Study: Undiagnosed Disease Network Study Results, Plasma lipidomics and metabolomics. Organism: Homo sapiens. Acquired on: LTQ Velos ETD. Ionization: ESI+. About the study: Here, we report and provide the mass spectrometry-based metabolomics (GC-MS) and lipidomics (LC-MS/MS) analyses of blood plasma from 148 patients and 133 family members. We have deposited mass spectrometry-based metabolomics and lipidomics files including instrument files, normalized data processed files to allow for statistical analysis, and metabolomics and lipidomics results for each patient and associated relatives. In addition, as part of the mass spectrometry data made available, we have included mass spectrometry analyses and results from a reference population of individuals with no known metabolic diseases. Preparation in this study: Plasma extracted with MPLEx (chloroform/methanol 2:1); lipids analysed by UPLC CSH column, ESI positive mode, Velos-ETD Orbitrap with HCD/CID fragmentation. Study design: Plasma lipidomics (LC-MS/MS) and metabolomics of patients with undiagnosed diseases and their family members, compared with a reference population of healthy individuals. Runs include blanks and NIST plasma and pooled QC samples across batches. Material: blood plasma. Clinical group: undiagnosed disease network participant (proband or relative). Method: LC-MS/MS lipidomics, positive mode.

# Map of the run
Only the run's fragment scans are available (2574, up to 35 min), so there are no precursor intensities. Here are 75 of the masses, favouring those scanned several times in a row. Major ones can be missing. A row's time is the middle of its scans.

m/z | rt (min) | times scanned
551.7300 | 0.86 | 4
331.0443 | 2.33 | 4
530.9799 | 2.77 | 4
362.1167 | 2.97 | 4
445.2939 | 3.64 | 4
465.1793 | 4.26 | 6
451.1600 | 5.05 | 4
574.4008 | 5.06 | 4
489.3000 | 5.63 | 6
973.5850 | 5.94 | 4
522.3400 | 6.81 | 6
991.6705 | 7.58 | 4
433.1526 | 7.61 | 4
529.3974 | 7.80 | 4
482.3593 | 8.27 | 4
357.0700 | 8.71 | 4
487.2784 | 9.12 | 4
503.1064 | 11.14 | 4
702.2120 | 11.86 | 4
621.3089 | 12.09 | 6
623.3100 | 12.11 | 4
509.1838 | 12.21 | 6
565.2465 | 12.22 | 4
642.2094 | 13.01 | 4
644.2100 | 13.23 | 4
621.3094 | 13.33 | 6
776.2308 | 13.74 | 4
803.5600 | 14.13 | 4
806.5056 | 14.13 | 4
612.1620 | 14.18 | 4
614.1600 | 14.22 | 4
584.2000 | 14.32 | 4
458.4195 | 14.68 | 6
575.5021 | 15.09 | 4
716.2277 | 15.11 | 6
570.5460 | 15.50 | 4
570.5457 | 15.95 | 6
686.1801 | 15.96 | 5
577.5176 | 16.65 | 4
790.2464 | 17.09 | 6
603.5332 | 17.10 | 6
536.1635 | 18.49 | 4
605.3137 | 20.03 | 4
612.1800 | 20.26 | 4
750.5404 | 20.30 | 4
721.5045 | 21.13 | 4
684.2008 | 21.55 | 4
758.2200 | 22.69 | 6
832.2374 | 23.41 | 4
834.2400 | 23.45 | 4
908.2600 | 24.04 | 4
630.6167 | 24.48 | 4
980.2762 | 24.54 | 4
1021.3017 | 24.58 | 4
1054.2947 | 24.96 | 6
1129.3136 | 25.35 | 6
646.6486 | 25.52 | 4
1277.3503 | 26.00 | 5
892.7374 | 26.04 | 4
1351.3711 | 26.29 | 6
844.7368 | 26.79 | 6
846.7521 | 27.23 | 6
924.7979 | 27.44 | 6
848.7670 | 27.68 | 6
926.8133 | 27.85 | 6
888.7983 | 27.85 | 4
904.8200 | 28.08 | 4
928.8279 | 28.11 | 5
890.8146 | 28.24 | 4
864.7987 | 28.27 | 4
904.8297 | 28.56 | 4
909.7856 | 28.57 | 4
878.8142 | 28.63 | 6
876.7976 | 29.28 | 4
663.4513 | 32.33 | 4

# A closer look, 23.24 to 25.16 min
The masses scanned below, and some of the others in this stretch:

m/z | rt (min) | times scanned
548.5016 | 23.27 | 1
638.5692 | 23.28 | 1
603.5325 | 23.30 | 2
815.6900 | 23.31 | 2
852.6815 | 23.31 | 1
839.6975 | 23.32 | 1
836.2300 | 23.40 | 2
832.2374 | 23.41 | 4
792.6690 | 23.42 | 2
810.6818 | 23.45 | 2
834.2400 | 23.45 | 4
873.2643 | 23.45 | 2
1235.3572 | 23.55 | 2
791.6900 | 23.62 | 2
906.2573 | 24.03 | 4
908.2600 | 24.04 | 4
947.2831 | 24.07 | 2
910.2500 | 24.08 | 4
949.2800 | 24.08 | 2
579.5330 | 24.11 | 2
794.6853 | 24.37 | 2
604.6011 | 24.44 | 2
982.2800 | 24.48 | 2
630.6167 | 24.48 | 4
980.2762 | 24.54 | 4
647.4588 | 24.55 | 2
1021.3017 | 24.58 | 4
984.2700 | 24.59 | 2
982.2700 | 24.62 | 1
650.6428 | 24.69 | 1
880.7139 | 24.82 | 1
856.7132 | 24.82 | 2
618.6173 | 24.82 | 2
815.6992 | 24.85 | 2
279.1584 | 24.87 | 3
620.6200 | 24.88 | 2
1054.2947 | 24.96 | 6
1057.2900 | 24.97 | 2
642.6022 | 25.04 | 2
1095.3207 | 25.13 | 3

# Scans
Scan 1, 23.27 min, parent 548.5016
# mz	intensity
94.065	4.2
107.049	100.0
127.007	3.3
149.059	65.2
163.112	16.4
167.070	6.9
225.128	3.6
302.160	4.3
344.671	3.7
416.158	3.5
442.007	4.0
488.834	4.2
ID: Likely Irganox 1076, CCCCCCCCCCCCCCCCCCOC(=O)CCc1cc(C(C)(C)C)c(O)c(C(C)(C)C)c1 or a close isomer (C35H62O3, [M+NH4]+). (p = 0.80). Class: Fatty Acyls.
Assigned peaks: 167.070 = C9H11O3+ | 163.112 = C11H15O+ | 149.059 = C9H9O2+ | 107.049 = C7H7O+

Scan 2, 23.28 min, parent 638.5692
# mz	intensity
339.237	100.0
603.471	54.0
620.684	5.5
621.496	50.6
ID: Tentative composition C39H76NO5+. A better scan would help confirm this. Some main peaks are unassigned, so the spectrum may be mixed.

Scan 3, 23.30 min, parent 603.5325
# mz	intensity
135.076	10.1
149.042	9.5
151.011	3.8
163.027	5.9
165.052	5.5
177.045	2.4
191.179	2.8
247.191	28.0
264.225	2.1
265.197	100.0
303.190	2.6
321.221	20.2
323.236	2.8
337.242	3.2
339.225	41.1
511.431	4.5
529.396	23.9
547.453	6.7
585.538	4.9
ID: Ion formula C39H71O4+; adduct and structure open. A better scan would help confirm this.

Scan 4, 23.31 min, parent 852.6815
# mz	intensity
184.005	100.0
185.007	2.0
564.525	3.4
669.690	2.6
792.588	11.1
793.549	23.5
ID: Tentative composition C50H95NO7P+. A better scan would help confirm this.

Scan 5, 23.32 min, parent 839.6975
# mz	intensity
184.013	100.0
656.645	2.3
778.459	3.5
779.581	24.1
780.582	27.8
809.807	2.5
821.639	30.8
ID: Likely the lipid SM 44:3;O2 (C49H95N2O6P, [M+H]+). A better scan would help confirm this. (p = 0.74)

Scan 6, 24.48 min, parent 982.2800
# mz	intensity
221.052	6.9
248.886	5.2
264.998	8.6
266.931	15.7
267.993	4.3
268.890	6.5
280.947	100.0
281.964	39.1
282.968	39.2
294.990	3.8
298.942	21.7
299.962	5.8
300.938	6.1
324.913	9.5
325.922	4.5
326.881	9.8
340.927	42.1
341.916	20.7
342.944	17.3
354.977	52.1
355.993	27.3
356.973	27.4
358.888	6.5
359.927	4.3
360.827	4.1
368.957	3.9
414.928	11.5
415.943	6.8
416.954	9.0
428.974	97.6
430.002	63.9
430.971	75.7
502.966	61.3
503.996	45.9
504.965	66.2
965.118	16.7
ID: Tentative composition C43H52NO25+. A better scan would help confirm this. (p = 0.73).
Assigned peaks: 502.966 = C12H9NO21+• | 430.002 = C15H10O15+• | 354.977 = C9H7O15+ | 267.993 = C6H6NO11+

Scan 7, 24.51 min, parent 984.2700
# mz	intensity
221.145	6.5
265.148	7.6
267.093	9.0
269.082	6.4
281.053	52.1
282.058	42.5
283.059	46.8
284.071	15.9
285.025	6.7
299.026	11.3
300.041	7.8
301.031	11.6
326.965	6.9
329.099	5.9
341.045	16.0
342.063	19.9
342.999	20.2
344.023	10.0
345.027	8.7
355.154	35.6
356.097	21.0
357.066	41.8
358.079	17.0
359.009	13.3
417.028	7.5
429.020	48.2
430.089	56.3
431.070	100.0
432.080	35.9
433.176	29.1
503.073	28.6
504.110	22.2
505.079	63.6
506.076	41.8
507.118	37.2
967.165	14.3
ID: Reads as siloxane background ion. A better scan would help confirm this. (p = 0.90)

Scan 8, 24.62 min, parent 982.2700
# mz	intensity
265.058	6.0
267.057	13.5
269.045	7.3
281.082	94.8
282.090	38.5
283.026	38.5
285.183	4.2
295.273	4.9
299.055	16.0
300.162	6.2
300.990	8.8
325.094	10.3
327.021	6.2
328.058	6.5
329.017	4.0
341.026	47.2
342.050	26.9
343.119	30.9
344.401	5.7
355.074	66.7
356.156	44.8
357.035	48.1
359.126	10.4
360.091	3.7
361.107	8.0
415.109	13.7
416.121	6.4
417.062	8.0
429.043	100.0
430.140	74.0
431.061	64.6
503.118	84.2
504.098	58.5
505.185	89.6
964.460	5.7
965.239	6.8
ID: Reads as siloxane background ion. A better scan would help confirm this. (p = 0.92)

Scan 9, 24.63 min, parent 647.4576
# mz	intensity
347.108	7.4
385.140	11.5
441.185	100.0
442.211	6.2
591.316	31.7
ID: Ion formula C42H64O3P+; adduct and structure open. A better scan would help confirm this. Some main peaks are unassigned, so the spectrum may be mixed.

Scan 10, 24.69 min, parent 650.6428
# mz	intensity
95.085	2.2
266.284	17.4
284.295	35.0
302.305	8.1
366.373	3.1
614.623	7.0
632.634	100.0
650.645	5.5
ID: A weak lead: Cer 42:1;O2, C42H83NO3, [M+H]+. (p = 0.67).
Assigned peaks: 650.645 = C42H84NO3+ precursor | 632.634 = C42H82NO2+ (loss of H2O) | 614.623 = C42H80NO+ (loss of 2 H2O) | 302.305 = C18H40NO2+ | 284.295 = C18H38NO+ | 266.284 = C18H36N+

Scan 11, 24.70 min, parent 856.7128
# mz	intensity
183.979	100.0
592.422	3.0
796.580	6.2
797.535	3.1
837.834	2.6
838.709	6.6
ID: Likely formula C50H98NO7P ([M+H]+, ion C50H99NO7P+). A better scan would help confirm this. (p = 0.75)

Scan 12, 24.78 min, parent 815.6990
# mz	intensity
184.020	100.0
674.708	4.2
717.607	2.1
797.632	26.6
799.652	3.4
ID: Tentative composition C47H96N2O6P+.

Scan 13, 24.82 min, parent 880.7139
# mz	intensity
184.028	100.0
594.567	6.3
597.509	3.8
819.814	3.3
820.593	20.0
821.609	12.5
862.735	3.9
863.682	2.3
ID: Tentative composition C52H99NO7P+. A better scan would help confirm this. (p = 0.79).
Assigned peaks: 184.028 = C8H9O3P+•

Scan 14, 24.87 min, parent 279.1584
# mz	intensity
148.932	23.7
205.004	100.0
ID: Tentative composition C16H23O4+. Some main peaks are unassigned, so the spectrum may be mixed.

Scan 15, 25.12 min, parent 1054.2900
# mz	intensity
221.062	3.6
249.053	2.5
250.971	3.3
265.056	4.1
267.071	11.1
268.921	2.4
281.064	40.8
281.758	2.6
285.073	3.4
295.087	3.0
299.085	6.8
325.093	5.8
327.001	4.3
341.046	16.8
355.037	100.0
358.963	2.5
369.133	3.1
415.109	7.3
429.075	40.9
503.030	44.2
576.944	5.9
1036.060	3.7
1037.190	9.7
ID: Reads as siloxane background ion. A better scan would help confirm this. (p = 0.93)

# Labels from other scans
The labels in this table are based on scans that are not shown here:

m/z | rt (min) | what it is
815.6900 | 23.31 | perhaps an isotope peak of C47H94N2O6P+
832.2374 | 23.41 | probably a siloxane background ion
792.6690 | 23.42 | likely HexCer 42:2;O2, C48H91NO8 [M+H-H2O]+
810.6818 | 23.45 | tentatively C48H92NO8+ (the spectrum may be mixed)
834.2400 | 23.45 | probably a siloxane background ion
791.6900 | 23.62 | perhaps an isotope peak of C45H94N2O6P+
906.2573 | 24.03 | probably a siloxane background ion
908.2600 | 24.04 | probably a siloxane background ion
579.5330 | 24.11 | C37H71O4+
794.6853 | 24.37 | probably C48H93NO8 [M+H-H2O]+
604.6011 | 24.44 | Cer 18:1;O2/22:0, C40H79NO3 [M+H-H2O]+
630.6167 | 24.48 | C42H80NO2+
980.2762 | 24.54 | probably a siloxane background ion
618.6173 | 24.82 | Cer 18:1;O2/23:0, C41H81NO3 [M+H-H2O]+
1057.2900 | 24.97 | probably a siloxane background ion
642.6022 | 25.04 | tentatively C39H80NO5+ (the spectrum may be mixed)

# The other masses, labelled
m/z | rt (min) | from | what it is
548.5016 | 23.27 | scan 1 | likely Irganox 1076 or an isomer, C35H62O3 [M+NH4]+, usually a lab contaminant
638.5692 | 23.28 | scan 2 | tentatively C39H76NO5+ (the spectrum may be mixed)
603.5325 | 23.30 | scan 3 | probably C39H71O4+
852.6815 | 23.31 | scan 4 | tentatively C50H95NO7P+
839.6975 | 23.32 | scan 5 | likely SM 44:3;O2, C49H95N2O6P [M+H]+
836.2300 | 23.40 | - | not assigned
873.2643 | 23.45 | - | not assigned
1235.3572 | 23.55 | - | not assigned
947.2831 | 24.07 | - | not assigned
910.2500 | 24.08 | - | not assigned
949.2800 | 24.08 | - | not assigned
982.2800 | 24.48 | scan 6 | tentatively C43H52NO25+
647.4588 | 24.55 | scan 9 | probably C42H64O3P+ (the spectrum may be mixed)
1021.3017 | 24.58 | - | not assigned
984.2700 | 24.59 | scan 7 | probably a siloxane background ion
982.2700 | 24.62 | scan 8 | probably a siloxane background ion
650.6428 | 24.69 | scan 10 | tentatively Cer 42:1;O2, C42H83NO3 [M+H]+
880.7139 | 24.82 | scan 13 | tentatively C52H99NO7P+
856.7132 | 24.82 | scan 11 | probably C50H98NO7P [M+H]+
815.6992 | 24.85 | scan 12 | tentatively C47H96N2O6P+
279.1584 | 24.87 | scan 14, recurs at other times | tentatively C16H23O4+ (the spectrum may be mixed) (perhaps background, or a peak's tail)
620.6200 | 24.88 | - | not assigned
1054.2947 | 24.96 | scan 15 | probably a siloxane background ion
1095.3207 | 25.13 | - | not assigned